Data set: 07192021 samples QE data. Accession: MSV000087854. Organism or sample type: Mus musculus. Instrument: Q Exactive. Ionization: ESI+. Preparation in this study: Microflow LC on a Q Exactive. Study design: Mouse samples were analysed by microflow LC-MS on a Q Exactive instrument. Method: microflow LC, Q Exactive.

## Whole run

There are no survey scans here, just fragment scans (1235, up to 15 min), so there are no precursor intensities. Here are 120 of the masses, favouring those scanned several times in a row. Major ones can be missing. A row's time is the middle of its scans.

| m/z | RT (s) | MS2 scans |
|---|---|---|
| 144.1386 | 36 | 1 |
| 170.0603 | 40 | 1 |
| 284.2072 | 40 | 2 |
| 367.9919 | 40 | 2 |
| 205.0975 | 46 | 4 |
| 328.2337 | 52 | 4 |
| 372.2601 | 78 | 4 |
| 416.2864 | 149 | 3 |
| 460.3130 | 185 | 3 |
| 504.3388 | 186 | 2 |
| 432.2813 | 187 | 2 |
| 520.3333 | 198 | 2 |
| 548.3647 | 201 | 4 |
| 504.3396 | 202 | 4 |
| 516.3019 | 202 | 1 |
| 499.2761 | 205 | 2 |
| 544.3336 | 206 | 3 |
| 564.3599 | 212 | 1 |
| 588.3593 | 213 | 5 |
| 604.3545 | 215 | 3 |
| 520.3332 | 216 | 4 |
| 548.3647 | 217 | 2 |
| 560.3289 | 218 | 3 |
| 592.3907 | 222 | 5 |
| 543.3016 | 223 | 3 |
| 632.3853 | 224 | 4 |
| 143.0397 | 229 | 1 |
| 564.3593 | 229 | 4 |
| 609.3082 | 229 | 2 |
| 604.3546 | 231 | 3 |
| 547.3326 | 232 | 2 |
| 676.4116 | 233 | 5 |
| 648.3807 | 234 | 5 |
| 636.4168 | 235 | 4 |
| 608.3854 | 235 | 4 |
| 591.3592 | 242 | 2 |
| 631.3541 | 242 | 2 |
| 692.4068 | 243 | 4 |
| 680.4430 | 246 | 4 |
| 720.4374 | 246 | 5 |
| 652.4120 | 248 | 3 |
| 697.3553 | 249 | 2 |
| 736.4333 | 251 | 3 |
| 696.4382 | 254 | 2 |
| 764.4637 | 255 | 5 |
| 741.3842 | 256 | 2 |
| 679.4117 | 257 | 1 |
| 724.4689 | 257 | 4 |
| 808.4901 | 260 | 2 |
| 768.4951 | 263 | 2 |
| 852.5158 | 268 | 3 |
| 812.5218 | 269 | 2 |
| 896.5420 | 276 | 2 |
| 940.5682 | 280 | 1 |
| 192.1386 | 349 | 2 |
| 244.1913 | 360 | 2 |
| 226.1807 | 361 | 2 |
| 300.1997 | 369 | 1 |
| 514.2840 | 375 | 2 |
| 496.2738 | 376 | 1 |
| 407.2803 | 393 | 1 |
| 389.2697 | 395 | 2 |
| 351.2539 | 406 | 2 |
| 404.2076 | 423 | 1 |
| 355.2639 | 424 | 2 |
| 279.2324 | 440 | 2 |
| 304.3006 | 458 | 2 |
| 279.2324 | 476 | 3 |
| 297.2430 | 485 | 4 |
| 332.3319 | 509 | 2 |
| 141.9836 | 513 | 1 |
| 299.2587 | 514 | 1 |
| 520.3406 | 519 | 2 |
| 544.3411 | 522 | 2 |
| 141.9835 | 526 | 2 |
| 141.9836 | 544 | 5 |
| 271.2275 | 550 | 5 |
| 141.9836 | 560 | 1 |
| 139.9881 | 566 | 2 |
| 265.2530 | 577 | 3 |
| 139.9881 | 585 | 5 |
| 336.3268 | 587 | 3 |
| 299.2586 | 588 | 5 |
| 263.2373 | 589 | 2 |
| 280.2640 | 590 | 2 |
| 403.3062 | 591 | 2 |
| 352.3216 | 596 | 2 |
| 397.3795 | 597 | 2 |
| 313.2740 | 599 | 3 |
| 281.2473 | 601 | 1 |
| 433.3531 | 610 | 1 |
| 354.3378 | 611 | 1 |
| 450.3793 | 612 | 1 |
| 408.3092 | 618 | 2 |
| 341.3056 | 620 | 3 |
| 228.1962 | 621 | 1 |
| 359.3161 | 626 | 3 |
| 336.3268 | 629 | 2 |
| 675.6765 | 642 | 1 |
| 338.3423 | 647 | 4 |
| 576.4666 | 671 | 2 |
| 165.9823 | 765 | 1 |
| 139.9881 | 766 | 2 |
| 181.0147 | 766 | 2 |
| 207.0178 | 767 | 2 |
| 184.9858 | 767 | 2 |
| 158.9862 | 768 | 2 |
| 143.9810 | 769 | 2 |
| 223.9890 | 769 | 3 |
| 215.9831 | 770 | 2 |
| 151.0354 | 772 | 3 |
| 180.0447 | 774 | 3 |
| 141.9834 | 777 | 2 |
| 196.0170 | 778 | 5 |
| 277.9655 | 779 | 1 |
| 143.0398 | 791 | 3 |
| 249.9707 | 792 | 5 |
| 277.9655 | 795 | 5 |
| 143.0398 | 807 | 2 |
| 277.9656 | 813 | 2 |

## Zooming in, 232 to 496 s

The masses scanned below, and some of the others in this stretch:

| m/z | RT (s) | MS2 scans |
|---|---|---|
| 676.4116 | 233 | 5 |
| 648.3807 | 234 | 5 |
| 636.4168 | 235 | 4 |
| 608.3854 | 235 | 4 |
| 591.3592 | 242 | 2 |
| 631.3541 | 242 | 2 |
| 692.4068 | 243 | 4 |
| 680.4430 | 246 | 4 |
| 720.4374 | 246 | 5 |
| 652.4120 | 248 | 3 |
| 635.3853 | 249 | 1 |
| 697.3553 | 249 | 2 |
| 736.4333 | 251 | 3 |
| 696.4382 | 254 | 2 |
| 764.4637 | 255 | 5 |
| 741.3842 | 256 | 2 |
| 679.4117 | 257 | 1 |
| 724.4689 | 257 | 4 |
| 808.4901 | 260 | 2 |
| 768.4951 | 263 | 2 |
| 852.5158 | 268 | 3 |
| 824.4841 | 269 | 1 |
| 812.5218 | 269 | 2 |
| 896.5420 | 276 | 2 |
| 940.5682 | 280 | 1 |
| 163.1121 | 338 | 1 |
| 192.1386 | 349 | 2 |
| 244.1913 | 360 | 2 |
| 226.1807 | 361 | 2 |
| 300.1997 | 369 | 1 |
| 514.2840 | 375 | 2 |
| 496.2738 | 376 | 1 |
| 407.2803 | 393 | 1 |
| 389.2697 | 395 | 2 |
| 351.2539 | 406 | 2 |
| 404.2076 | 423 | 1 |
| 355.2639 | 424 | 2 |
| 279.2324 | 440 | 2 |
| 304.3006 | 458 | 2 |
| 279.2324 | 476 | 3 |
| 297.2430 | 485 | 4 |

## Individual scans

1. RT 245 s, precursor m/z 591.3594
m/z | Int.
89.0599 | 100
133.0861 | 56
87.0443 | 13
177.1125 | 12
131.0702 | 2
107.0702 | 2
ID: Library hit: HO-PEG13-OH; C26H54O14; [M+H]+; OCCOCCOCCOCCOCCOCCOCCOCCOCCOCCOCCOCCOCCO.
Peaks: 177.1125 C8H17O4+ (piece *CCOCCOCCOCCO); 133.0861 C6H13O3+ (piece *CCOCCOCCO); 131.0702 C6H11O3+; 89.0599 C4H9O2+ (piece *CCOCCO); 87.0443 C4H7O2+

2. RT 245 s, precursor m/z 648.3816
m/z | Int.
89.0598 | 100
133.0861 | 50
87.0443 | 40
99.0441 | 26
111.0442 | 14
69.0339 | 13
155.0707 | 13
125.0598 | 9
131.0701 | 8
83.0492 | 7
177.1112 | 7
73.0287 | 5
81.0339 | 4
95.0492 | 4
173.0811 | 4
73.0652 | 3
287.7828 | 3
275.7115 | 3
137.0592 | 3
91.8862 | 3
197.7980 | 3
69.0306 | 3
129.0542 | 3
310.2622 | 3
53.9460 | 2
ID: Ion C28H58NO15+, likely [M+NH4]+ of C28H54O15; structure open.
Ranked candidates for C28H54O15 [M+NH4]+: OCCOCCOCCOCCOCCOCCOC1COC2C(OCCOCCOCCOCCOCCO)COC12 (in silico), p=14%; something else, p=86%
Peaks: 155.0707 C8H11O3+; 133.0861 C6H13O3+; 131.0701 C6H11O3+; 125.0598 C7H9O2+; 111.0442 C6H7O2+; 99.0441 C5H7O2+; 89.0598 C4H9O2+; 87.0443 C4H7O2+; 83.0492 C5H7O+; 81.0339 C5H5O+; 73.0287 C3H5O2+; 69.0339 C4H5O+

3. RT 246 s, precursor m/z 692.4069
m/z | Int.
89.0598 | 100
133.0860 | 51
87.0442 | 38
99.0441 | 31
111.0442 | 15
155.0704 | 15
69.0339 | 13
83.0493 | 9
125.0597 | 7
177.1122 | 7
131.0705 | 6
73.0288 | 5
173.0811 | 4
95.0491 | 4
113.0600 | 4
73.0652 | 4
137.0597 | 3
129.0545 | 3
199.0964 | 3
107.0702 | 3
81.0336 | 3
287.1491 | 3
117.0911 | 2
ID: Ion C30H62NO16+, likely [M+NH4]+ of C30H58O16; structure open.
Peaks: 177.1122 C8H17O4+; 173.0811 C8H13O4+; 155.0704 C8H11O3+; 133.0860 C6H13O3+; 131.0705 C6H11O3+; 125.0597 C7H9O2+; 111.0442 C6H7O2+; 99.0441 C5H7O2+; 95.0491 C6H7O+; 89.0598 C4H9O2+; 87.0442 C4H7O2+; 83.0493 C5H7O+; 73.0288 C3H5O2+; 69.0339 C4H5O+

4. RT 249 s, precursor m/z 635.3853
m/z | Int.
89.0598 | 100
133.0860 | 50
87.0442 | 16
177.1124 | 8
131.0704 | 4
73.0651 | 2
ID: [M+H]+ of C28H58O15, probably HO-PEG14-OH, OCCOCCOCCOCCOCCOCCOCCOCCOCCOCCOCCOCCOCCOCCO. Class: Organooxygen compounds.
Ranked candidates for C28H58O15 [M+H]+: HO-PEG14-OH, OCCOCCOCCOCCOCCOCCOCCOCCOCCOCCOCCOCCOCCOCCO, p=83%; something else, p=17%
Peaks: 177.1124 C8H17O4+ (piece *CCOCCOCCOCCO); 133.0860 C6H13O3+ (piece *CCOCCOCCO); 131.0704 C6H11O3+; 89.0598 C4H9O2+ (piece *CCOCCO); 87.0442 C4H7O2+

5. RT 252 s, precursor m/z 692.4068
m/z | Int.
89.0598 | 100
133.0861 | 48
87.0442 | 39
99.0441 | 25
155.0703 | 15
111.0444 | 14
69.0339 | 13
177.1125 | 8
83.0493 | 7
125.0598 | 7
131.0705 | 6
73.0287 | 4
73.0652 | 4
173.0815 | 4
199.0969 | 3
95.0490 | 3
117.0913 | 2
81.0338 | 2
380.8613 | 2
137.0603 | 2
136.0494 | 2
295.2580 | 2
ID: Ion C30H62NO16+, likely [M+NH4]+ of C30H58O16; structure open.
Peaks: 177.1125 C8H17O4+; 155.0703 C8H11O3+; 133.0861 C6H13O3+; 131.0705 C6H11O3+; 125.0598 C7H9O2+; 111.0444 C6H7O2+; 99.0441 C5H7O2+; 89.0598 C4H9O2+; 87.0442 C4H7O2+; 83.0493 C5H7O+; 73.0287 C3H5O2+; 69.0339 C4H5O+

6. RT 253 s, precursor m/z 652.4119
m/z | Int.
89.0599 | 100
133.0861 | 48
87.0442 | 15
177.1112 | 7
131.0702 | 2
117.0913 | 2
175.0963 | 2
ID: Appears at about the same time as scan 4, and together they fit one molecule, C28H58O15, as [M+H]+ there and [M+NH4]+ here. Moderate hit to HO-PEG14-OH, OCCOCCOCCOCCOCCOCCOCCOCCOCCOCCOCCOCCOCCOCCO; C28H58O15 as [M+NH4]+. The formula is firmer than the structure.
Peaks: 175.0963 C8H15O4+; 133.0861 C6H13O3+; 131.0702 C6H11O3+; 117.0913 C6H13O2+; 89.0599 C4H9O2+; 87.0442 C4H7O2+

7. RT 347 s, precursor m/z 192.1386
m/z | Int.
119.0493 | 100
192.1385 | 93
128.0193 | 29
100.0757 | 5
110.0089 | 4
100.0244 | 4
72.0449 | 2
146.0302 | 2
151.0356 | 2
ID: Composition C12H18NO+; not identified further. Class: Benzene and substituted derivatives.
Peaks: 192.1385 precursor; 119.0493 C8H7O+ loss of C4H11N; 100.0757 C5H10NO+ loss of C7H8

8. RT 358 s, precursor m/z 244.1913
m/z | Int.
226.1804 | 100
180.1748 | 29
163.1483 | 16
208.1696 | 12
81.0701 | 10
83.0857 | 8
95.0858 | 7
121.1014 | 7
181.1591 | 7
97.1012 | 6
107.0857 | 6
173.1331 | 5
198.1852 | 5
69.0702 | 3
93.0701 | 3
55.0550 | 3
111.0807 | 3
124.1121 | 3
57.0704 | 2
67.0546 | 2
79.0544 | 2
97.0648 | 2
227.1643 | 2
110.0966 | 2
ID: Ion C13H26NO3+, likely [M+H]+ of C13H25NO3; structure open. Class: Fatty Acyls.
Ranked candidates for C13H25NO3 [M+H]+: 13-amino-13-oxotridecanoic acid, NC(=O)CCCCCCCCCCCC(=O)O (in silico), p=21%; something else, p=79%
Peaks: 226.1804 C13H24NO2+ loss of H2O; 208.1696 C13H22NO+ loss of 2 H2O; 198.1852 C12H24NO+ loss of CH2O2; 181.1591 C12H21O+ loss of CH5NO2; 180.1748 C12H22N+ loss of CH2O2 + H2O; 173.1331 C13H17+; 163.1483 C12H19+; 121.1014 C9H13+; 107.0857 C8H11+; 97.1012 C7H13+ loss of C6H13NO3; 95.0858 C7H11+ loss of C6H15NO3; 83.0857 C6H11+ loss of C7H15NO3; 81.0701 C6H9+ loss of C7H17NO3

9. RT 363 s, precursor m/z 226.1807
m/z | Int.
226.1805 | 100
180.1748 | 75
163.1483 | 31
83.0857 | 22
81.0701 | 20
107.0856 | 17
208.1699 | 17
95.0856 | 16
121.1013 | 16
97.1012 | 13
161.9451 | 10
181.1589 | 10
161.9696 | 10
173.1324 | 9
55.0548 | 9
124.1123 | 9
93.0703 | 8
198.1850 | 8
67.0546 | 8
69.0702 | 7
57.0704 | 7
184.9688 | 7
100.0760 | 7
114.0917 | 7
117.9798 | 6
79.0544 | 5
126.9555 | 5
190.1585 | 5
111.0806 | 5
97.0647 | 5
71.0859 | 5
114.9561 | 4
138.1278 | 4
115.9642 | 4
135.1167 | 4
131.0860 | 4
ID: Appears at about the same time as scan 8, and the two masses fit one molecule, C13H25NO3, as [M+H]+ there and [M+H-H2O]+ here. The ion is then C13H24NO2+.
Peaks: 226.1805 precursor; 181.1589 C12H21O+ loss of CH3NO; 180.1748 C12H22N+ loss of CH2O2; 163.1483 C12H19+ loss of CH5NO2; 138.1278 C9H16N+ loss of C4H8O2; 135.1167 C10H15+ loss of C3H9NO2; 124.1123 C8H14N+ loss of C5H10O2; 121.1013 C9H13+ loss of C4H11NO2; 114.0917 C6H12NO+ loss of C7H12O; 111.0806 C7H11O+ loss of C6H13NO; 107.0856 C8H11+ loss of C5H13NO2; 100.0760 C5H10NO+ loss of C8H14O; 97.1012 C7H13+ loss of C6H11NO2; 97.0647 C6H9O+ loss of C7H15NO; 95.0856 C7H11+ loss of C6H13NO2; 93.0703 C7H9+ loss of C6H15NO2; 83.0857 C6H11+ loss of C7H13NO2; 81.0701 C6H9+ loss of C7H15NO2; 79.0544 C6H7+ loss of C7H17NO2; 71.0859 C5H11+ loss of C8H13NO2; 69.0702 C5H9+ loss of C8H15NO2; 67.0546 C5H7+ loss of C8H17NO2; 57.0704 C4H9+ loss of C9H15NO2; 55.0548 C4H7+ loss of C9H17NO2

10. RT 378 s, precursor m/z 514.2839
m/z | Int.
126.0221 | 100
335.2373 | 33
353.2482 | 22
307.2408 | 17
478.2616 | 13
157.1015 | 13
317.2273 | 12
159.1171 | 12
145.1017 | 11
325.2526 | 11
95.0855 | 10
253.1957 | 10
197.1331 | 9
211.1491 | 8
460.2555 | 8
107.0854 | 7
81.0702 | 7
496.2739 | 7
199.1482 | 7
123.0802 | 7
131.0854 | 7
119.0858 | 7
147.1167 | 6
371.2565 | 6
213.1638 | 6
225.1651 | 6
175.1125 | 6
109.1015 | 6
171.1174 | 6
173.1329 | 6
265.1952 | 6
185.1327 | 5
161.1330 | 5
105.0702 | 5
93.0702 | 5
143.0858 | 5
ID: C26H43NO7S, [M+H]+: CC(C=CC(=O)NCCS(=O)(=O)O)C1CCC2C3C(O)C(O)C4CC(O)CCC4(C)C3CCC12C or an isomer (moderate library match). The spectrum does not separate it from (((3a,7a)-3,7-dihydroxy-12-oxo-24-oxocholan-24-yl)amino)ethanesulfonic acid (CC(CCC(=O)NCCS(=O)(=O)O)C1CCC2C3C(O)CC4CC(O)CCC4(C)C3CC(=O)C12C).
Peaks: 478.2616 C26H40NO5S+ loss of 2 H2O; 353.2482 C24H33O2+; 335.2373 C24H31O+; 325.2526 C23H33O+; 317.2273 C24H29+; 253.1957 C19H25+; 213.1638 C16H21+; 211.1491 C16H19+; 199.1482 C15H19+; 197.1331 C15H17+; 185.1327 C14H17+; 175.1125 C12H15O+; 173.1329 C13H17+; 171.1174 C13H15+; 161.1330 C12H17+; 159.1171 C12H15+; 157.1015 C12H13+; 147.1167 C11H15+; 145.1017 C11H13+; 143.0858 C11H11+; 131.0854 C10H11+; 126.0221 C2H8NO3S+

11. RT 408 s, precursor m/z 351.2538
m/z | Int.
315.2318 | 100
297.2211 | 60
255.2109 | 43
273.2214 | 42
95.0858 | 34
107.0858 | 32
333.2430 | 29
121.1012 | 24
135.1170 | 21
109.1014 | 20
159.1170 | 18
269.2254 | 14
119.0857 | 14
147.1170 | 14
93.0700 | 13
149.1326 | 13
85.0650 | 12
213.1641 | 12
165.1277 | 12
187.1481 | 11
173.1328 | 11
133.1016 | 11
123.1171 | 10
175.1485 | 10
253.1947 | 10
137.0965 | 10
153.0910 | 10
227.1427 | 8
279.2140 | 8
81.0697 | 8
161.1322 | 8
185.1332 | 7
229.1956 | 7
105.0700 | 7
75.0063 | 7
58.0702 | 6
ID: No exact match. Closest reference: aphidicolin, CC1(CO)C(O)CCC2(C)C1CCC1CC3CC12CCC3(O)CO ([M+H-H2O]+ 321.2424), shifted by +30.0106 (+CH2O). That gives C21H35O4+. Treat the relationship as a lead only.
Peaks: 333.2430 C21H33O3+ loss of H2O; 315.2318 C21H31O2+ loss of 2 H2O; 297.2211 C21H29O+ loss of 3 H2O; 273.2214 C19H29O+ loss of C2H6O3; 255.2109 C19H27+; 187.1481 C14H19+ loss of C7H16O4; 185.1332 C14H17+; 175.1485 C13H19+ loss of C8H16O4; 173.1328 C13H17+ loss of C8H18O4; 165.1277 C11H17O+ loss of C10H18O3; 161.1322 C12H17+ loss of C9H18O4; 159.1170 C12H15+ loss of C9H20O4; 149.1326 C11H17+; 147.1170 C11H15+; 137.0965 C9H13O+; 135.1170 C10H15+; 133.1016 C10H13+; 123.1171 C9H15+; 121.1012 C9H13+; 119.0857 C9H11+; 109.1014 C8H13+; 107.0858 C8H11+; 105.0700 C8H9+; 95.0858 C7H11+; 93.0700 C7H9+; 81.0697 C6H9+

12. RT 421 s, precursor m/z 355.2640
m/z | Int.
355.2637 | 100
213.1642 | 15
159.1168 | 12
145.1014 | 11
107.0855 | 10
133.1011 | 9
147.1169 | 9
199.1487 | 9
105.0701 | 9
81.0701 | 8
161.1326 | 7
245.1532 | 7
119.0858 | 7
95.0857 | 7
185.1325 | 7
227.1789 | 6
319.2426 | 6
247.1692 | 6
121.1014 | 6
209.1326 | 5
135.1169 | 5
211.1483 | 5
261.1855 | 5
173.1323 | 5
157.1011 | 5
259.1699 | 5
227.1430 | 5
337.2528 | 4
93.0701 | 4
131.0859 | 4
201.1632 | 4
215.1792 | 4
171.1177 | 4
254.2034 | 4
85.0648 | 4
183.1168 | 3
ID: Composition C24H35O2+; not identified further. Class: Steroids and steroid derivatives.
Peaks: 355.2637 precursor; 337.2528 C24H33O+ loss of H2O; 319.2426 C24H31+ loss of 2 H2O; 261.1855 C17H25O2+ loss of C7H10; 259.1699 C17H23O2+ loss of C7H12; 254.2034 C19H26+•; 247.1692 C16H23O2+ loss of C8H12; 245.1532 C16H21O2+ loss of C8H14; 227.1789 C17H23+ loss of C7H12O2; 227.1430 C16H19O+ loss of C8H16O; 215.1792 C16H23+ loss of C8H12O2; 213.1642 C16H21+ loss of C8H14O2; 211.1483 C16H19+ loss of C8H16O2; 209.1326 C16H17+ loss of C8H18O2; 201.1632 C15H21+ loss of C9H14O2; 199.1487 C15H19+ loss of C9H16O2; 185.1325 C14H17+ loss of C10H18O2; 183.1168 C14H15+ loss of C10H20O2; 173.1323 C13H17+ loss of C11H18O2; 171.1177 C13H15+ loss of C11H20O2; 161.1326 C12H17+ loss of C12H18O2; 159.1168 C12H15+ loss of C12H20O2; 157.1011 C12H13+ loss of C12H22O2; 147.1169 C11H15+; 145.1014 C11H13+; 135.1169 C10H15+; 133.1011 C10H13+; 131.0859 C10H11+; 121.1014 C9H13+; 119.0858 C9H11+; 107.0855 C8H11+; 105.0701 C8H9+; 95.0857 C7H11+; 93.0701 C7H9+; 85.0648 C5H9O+; 81.0701 C6H9+

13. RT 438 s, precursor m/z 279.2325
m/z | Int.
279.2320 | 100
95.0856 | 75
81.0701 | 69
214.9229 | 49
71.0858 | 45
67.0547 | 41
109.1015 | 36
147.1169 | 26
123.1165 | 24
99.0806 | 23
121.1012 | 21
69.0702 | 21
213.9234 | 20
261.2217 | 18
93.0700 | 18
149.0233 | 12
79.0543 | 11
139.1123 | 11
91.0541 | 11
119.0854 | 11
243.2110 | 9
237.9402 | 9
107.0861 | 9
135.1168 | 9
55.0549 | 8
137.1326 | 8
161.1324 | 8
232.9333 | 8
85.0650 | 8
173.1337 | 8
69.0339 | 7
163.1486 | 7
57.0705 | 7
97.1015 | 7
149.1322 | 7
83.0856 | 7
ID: Composition C18H31O2+; not identified further. Class: Fatty Acyls.
Peaks: 279.2320 precursor; 261.2217 C18H29O+ loss of H2O; 243.2110 C18H27+ loss of 2 H2O; 163.1486 C12H19+ loss of C6H12O2; 161.1324 C12H17+ loss of C6H14O2; 149.1322 C11H17+ loss of C7H14O2; 147.1169 C11H15+ loss of C7H16O2; 139.1123 C9H15O+ loss of C9H16O; 137.1326 C10H17+ loss of C8H14O2; 135.1168 C10H15+ loss of C8H16O2; 123.1165 C9H15+ loss of C9H16O2; 121.1012 C9H13+ loss of C9H18O2; 119.0854 C9H11+ loss of C9H20O2; 109.1015 C8H13+ loss of C10H18O2; 107.0861 C8H11+ loss of C10H20O2; 99.0806 C6H11O+ loss of C12H20O; 97.1015 C7H13+ loss of C11H18O2; 95.0856 C7H11+ loss of C11H20O2; 93.0700 C7H9+ loss of C11H22O2; 91.0541 C7H7+ loss of C11H24O2; 85.0650 C5H9O+ loss of C13H22O; 83.0856 C6H11+ loss of C12H20O2; 81.0701 C6H9+ loss of C12H22O2; 79.0543 C6H7+; 71.0858 C5H11+; 69.0702 C5H9+; 69.0339 C4H5O+; 67.0547 C5H7+; 57.0705 C4H9+; 55.0549 C4H7+

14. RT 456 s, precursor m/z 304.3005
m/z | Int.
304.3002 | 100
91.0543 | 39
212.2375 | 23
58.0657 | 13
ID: Composition C21H38N+; not identified further. Class: Benzene and substituted derivatives.
Peaks: 304.3002 precursor; 212.2375 C14H30N+ loss of C7H8; 91.0543 C7H7+; 58.0657 C3H8N+

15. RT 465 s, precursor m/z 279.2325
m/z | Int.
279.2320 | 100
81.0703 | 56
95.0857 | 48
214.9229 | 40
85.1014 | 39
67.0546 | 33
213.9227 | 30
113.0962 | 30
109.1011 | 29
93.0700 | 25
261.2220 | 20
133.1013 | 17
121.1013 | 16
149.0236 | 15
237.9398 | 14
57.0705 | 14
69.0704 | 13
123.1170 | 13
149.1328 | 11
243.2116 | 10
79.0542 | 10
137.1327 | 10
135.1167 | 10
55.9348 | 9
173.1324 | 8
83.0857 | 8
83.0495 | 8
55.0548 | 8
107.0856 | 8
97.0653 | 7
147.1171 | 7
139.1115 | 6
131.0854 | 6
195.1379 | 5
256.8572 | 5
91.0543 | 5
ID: Composition C18H31O2+; not identified further.
Peaks: 279.2320 precursor; 261.2220 C18H29O+ loss of H2O; 243.2116 C18H27+ loss of 2 H2O; 195.1379 C12H19O2+ loss of C6H12; 149.1328 C11H17+ loss of C7H14O2; 147.1171 C11H15+ loss of C7H16O2; 139.1115 C9H15O+ loss of C9H16O; 137.1327 C10H17+ loss of C8H14O2; 135.1167 C10H15+ loss of C8H16O2; 133.1013 C10H13+ loss of C8H18O2; 131.0854 C10H11+; 123.1170 C9H15+ loss of C9H16O2; 121.1013 C9H13+ loss of C9H18O2; 113.0962 C7H13O+ loss of C11H18O; 109.1011 C8H13+ loss of C10H18O2; 107.0856 C8H11+ loss of C10H20O2; 97.0653 C6H9O+ loss of C12H22O; 95.0857 C7H11+ loss of C11H20O2; 93.0700 C7H9+ loss of C11H22O2; 91.0543 C7H7+ loss of C11H24O2; 85.1014 C6H13+ loss of C12H18O2; 83.0857 C6H11+ loss of C12H20O2; 83.0495 C5H7O+ loss of C13H24O; 81.0703 C6H9+ loss of C12H22O2; 79.0542 C6H7+; 69.0704 C5H9+; 67.0546 C5H7+; 57.0705 C4H9+; 55.0548 C4H7+

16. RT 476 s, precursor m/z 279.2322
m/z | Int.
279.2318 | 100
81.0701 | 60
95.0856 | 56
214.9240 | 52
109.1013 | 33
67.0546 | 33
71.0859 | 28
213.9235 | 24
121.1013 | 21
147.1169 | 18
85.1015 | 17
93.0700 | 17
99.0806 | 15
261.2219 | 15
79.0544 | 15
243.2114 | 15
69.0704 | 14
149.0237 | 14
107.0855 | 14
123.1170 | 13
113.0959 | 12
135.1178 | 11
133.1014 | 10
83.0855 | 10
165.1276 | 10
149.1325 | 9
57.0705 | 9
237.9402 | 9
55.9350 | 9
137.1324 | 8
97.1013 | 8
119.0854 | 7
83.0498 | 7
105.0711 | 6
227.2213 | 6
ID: Composition C18H31O2+; not identified further. Class: Fatty Acyls.
Peaks: 279.2318 precursor; 261.2219 C18H29O+ loss of H2O; 243.2114 C18H27+ loss of 2 H2O; 165.1276 C11H17O+ loss of C7H14O; 149.1325 C11H17+ loss of C7H14O2; 147.1169 C11H15+ loss of C7H16O2; 137.1324 C10H17+ loss of C8H14O2; 135.1178 C10H15+ loss of C8H16O2; 133.1014 C10H13+ loss of C8H18O2; 123.1170 C9H15+ loss of C9H16O2; 121.1013 C9H13+ loss of C9H18O2; 119.0854 C9H11+ loss of C9H20O2; 113.0959 C7H13O+ loss of C11H18O; 109.1013 C8H13+ loss of C10H18O2; 107.0855 C8H11+ loss of C10H20O2; 99.0806 C6H11O+ loss of C12H20O; 97.1013 C7H13+ loss of C11H18O2; 95.0856 C7H11+ loss of C11H20O2; 93.0700 C7H9+ loss of C11H22O2; 85.1015 C6H13+ loss of C12H18O2; 83.0855 C6H11+ loss of C12H20O2; 83.0498 C5H7O+ loss of C13H24O; 81.0701 C6H9+ loss of C12H22O2; 79.0544 C6H7+; 71.0859 C5H11+; 69.0704 C5H9+; 67.0546 C5H7+; 57.0705 C4H9+

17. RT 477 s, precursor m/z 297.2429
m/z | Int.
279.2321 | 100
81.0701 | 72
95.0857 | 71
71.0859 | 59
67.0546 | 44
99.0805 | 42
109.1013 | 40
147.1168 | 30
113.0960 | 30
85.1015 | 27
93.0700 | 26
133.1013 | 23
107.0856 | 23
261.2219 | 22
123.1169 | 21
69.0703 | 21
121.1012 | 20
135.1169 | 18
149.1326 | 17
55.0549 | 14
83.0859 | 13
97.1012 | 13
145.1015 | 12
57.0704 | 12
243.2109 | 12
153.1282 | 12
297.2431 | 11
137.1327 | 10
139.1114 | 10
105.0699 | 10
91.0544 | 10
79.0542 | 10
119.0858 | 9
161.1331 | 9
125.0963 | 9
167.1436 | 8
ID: Composition C18H33O3+; not identified further.
Peaks: 297.2431 precursor; 279.2321 C18H31O2+ loss of H2O; 261.2219 C18H29O+ loss of 2 H2O; 243.2109 C18H27+ loss of 3 H2O; 167.1436 C11H19O+ loss of C7H14O2; 161.1331 C12H17+; 153.1282 C10H17O+ loss of C8H16O2; 149.1326 C11H17+ loss of C7H16O3; 147.1168 C11H15+; 145.1015 C11H13+; 139.1114 C9H15O+ loss of C9H18O2; 137.1327 C10H17+ loss of C8H16O3; 135.1169 C10H15+ loss of C8H18O3; 133.1013 C10H13+; 125.0963 C8H13O+ loss of C10H20O2; 123.1169 C9H15+ loss of C9H18O3; 121.1012 C9H13+ loss of C9H20O3; 119.0858 C9H11+; 113.0960 C7H13O+ loss of C11H20O2; 109.1013 C8H13+ loss of C10H20O3; 107.0856 C8H11+ loss of C10H22O3; 105.0699 C8H9+; 99.0805 C6H11O+ loss of C12H22O2; 97.1012 C7H13+; 95.0857 C7H11+; 93.0700 C7H9+; 91.0544 C7H7+; 85.1015 C6H13+; 83.0859 C6H11+; 81.0701 C6H9+; 79.0542 C6H7+; 71.0859 C5H11+; 69.0703 C5H9+; 67.0546 C5H7+; 57.0704 C4H9+; 55.0549 C4H7+

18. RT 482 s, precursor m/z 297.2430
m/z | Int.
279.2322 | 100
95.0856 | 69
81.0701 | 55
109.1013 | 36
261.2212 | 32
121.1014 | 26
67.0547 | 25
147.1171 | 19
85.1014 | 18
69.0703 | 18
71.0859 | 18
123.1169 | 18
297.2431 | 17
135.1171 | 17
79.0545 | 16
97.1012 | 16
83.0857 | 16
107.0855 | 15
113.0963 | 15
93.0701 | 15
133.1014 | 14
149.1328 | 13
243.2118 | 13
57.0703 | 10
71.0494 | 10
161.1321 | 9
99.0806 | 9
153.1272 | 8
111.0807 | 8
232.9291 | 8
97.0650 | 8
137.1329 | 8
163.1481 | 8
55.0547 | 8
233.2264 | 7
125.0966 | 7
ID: Composition C18H33O3+; not identified further.
Peaks: 297.2431 precursor; 279.2322 C18H31O2+ loss of H2O; 261.2212 C18H29O+ loss of 2 H2O; 243.2118 C18H27+ loss of 3 H2O; 233.2264 C17H29+ loss of CH2O2 + H2O; 163.1481 C12H19+ loss of C6H14O3; 161.1321 C12H17+; 153.1272 C10H17O+ loss of C8H16O2; 149.1328 C11H17+ loss of C7H16O3; 147.1171 C11H15+; 137.1329 C10H17+ loss of C8H16O3; 135.1171 C10H15+ loss of C8H18O3; 133.1014 C10H13+; 125.0966 C8H13O+ loss of C10H20O2; 123.1169 C9H15+ loss of C9H18O3; 121.1014 C9H13+ loss of C9H20O3; 113.0963 C7H13O+ loss of C11H20O2; 111.0807 C7H11O+ loss of C11H22O2; 109.1013 C8H13+ loss of C10H20O3; 107.0855 C8H11+ loss of C10H22O3; 99.0806 C6H11O+ loss of C12H22O2; 97.1012 C7H13+; 97.0650 C6H9O+; 95.0856 C7H11+; 93.0701 C7H9+; 85.1014 C6H13+; 83.0857 C6H11+; 81.0701 C6H9+; 79.0545 C6H7+; 71.0859 C5H11+; 71.0494 C4H7O+; 69.0703 C5H9+; 67.0547 C5H7+; 57.0703 C4H9+; 55.0547 C4H7+

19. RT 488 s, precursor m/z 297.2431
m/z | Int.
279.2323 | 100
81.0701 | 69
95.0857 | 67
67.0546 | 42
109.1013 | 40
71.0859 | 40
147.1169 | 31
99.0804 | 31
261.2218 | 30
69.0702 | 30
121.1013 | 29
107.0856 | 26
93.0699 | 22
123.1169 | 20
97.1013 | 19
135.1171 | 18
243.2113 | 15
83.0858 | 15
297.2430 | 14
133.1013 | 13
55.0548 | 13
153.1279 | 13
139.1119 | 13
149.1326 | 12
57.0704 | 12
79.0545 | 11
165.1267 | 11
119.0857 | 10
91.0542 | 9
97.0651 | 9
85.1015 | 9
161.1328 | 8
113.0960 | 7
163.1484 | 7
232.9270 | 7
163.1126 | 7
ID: Composition C18H33O3+; not identified further.
Peaks: 297.2430 precursor; 279.2323 C18H31O2+ loss of H2O; 261.2218 C18H29O+ loss of 2 H2O; 243.2113 C18H27+ loss of 3 H2O; 165.1267 C11H17O+ loss of C7H16O2; 163.1484 C12H19+ loss of C6H14O3; 163.1126 C11H15O+; 161.1328 C12H17+; 153.1279 C10H17O+ loss of C8H16O2; 149.1326 C11H17+ loss of C7H16O3; 147.1169 C11H15+; 139.1119 C9H15O+ loss of C9H18O2; 135.1171 C10H15+ loss of C8H18O3; 133.1013 C10H13+; 123.1169 C9H15+ loss of C9H18O3; 121.1013 C9H13+ loss of C9H20O3; 119.0857 C9H11+; 113.0960 C7H13O+ loss of C11H20O2; 109.1013 C8H13+ loss of C10H20O3; 107.0856 C8H11+ loss of C10H22O3; 99.0804 C6H11O+ loss of C12H22O2; 97.1013 C7H13+; 97.0651 C6H9O+; 95.0857 C7H11+; 93.0699 C7H9+; 91.0542 C7H7+; 85.1015 C6H13+; 83.0858 C6H11+; 81.0701 C6H9+; 79.0545 C6H7+; 71.0859 C5H11+; 69.0702 C5H9+; 67.0546 C5H7+; 57.0704 C4H9+; 55.0548 C4H7+

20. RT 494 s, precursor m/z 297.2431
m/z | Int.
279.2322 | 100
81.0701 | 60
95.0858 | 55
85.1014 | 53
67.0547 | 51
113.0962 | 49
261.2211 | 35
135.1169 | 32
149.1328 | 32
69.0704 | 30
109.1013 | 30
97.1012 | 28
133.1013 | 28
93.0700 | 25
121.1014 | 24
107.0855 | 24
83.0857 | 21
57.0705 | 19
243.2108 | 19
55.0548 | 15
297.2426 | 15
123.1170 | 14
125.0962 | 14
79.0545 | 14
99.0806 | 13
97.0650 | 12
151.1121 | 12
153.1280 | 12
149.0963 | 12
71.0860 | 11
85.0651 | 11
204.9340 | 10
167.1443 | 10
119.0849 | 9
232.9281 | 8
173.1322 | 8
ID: Composition C18H33O3+; not identified further.
Peaks: 297.2426 precursor; 279.2322 C18H31O2+ loss of H2O; 261.2211 C18H29O+ loss of 2 H2O; 243.2108 C18H27+ loss of 3 H2O; 153.1280 C10H17O+ loss of C8H16O2; 151.1121 C10H15O+ loss of C8H18O2; 149.1328 C11H17+ loss of C7H16O3; 149.0963 C10H13O+; 135.1169 C10H15+ loss of C8H18O3; 133.1013 C10H13+; 125.0962 C8H13O+ loss of C10H20O2; 123.1170 C9H15+ loss of C9H18O3; 121.1014 C9H13+ loss of C9H20O3; 119.0849 C9H11+; 113.0962 C7H13O+ loss of C11H20O2; 109.1013 C8H13+ loss of C10H20O3; 107.0855 C8H11+ loss of C10H22O3; 99.0806 C6H11O+ loss of C12H22O2; 97.1012 C7H13+; 97.0650 C6H9O+; 95.0858 C7H11+; 93.0700 C7H9+; 85.1014 C6H13+; 85.0651 C5H9O+; 83.0857 C6H11+; 81.0701 C6H9+; 79.0545 C6H7+; 71.0860 C5H11+; 69.0704 C5H9+; 67.0547 C5H7+; 57.0705 C4H9+; 55.0548 C4H7+

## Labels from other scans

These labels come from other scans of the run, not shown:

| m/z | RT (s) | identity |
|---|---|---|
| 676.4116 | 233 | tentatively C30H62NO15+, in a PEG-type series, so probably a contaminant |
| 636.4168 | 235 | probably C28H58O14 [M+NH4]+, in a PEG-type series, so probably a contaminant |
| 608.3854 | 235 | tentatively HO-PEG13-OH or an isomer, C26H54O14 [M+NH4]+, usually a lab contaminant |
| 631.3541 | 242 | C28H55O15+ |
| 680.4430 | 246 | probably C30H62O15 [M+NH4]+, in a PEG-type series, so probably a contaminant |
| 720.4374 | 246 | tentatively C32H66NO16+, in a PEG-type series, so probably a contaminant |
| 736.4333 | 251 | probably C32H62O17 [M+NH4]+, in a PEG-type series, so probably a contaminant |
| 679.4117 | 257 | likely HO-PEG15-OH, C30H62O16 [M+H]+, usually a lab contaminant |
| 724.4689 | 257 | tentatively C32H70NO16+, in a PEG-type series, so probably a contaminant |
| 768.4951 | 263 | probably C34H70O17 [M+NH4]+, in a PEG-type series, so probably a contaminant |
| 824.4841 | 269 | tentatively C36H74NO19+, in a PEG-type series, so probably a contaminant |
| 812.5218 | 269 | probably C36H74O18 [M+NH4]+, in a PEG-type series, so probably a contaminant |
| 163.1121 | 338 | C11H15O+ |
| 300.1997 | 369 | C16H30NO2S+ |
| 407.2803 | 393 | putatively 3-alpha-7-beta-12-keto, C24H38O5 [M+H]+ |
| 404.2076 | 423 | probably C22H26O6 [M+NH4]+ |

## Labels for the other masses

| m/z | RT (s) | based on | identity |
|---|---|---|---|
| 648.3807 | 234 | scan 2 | probably C28H54O15 [M+NH4]+, in a PEG-type series, so probably a contaminant |
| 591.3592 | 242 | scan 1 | putatively HO-PEG13-OH, C26H54O14 [M+H]+, usually a lab contaminant |
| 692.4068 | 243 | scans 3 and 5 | probably C30H58O16 [M+NH4]+, in a PEG-type series, so probably a contaminant |
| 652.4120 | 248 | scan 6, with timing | probably [M+NH4]+ of the molecule that gives 635.3853 (likely HO-PEG14-OH), usually a lab contaminant |
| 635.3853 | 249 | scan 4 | likely HO-PEG14-OH, C28H58O15 [M+H]+, usually a lab contaminant |
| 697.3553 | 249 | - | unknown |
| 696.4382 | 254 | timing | probably [M+NH4]+ of the molecule that gives 679.4117 (likely HO-PEG15-OH), usually a lab contaminant |
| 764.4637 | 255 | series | likely a PEG-type polymer or detergent, one of a series 44.026 Da apart in neutral mass |
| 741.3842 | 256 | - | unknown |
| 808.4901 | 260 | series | likely a PEG-type polymer or detergent, one of a series 44.026 Da apart in neutral mass |
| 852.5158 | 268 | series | likely a PEG-type polymer or detergent, one of a series 44.026 Da apart in neutral mass |
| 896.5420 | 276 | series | likely a PEG-type polymer or detergent, one of a series 44.026 Da apart in neutral mass |
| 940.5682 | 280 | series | likely a PEG-type polymer or detergent, one of a series 44.026 Da apart in neutral mass |
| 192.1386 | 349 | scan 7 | C12H18NO+ |
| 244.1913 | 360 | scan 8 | probably C13H25NO3 [M+H]+ |
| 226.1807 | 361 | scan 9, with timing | probably [M+H-H2O]+ of the molecule that gives 244.1913 (C13H25NO3) |
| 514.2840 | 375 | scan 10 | tentatively CC(C=CC(=O)NCCS(=O)(=O)O)C1CCC2C3C(O)C(O)C4CC(O)CCC4(C)C3CCC12C or an isomer, C26H43NO7S [M+H]+ |
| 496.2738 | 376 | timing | probably [M+H-H2O]+ of the molecule that gives 514.2840 (C26H43NO7S) |
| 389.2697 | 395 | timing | probably [M+H-H2O]+ of the molecule that gives 407.2803 (putatively 3-alpha-7-beta-12-keto) |
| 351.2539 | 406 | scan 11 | C21H35O4+ |
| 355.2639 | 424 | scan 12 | C24H35O2+ |
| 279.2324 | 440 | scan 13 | C18H31O2+ |
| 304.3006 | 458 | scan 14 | C21H38N+ |
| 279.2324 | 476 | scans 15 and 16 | C18H31O2+ |
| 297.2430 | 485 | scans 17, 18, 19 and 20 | C18H33O3+ |

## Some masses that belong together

- At 249 s, 2 masses probably come from one molecule, likely HO-PEG14-OH (C28H58O15), usually a lab contaminant: 635.3853 [M+H]+ and 652.4120 [M+NH4]+.
- At 257 s, 2 masses probably come from one molecule, likely HO-PEG15-OH (C30H62O16), usually a lab contaminant: 679.4117 [M+H]+ and 696.4382 [M+NH4]+.
- At 360 s, 2 masses probably come from one molecule, C13H25NO3: 244.1913 [M+H]+ and 226.1807 [M+H-H2O]+.
- At 375 s, 2 masses probably come from one molecule, tentatively CC(C=CC(=O)NCCS(=O)(=O)O)C1CCC2C3C(O)C(O)C4CC(O)CCC4(C)C3CCC12C or an isomer (C26H43NO7S): 514.2840 [M+H]+ and 496.2738 [M+H-H2O]+.
- At 393 s, 2 masses probably come from one molecule, putatively 3-alpha-7-beta-12-keto (C24H38O5): 407.2803 [M+H]+ and 389.2697 [M+H-H2O]+.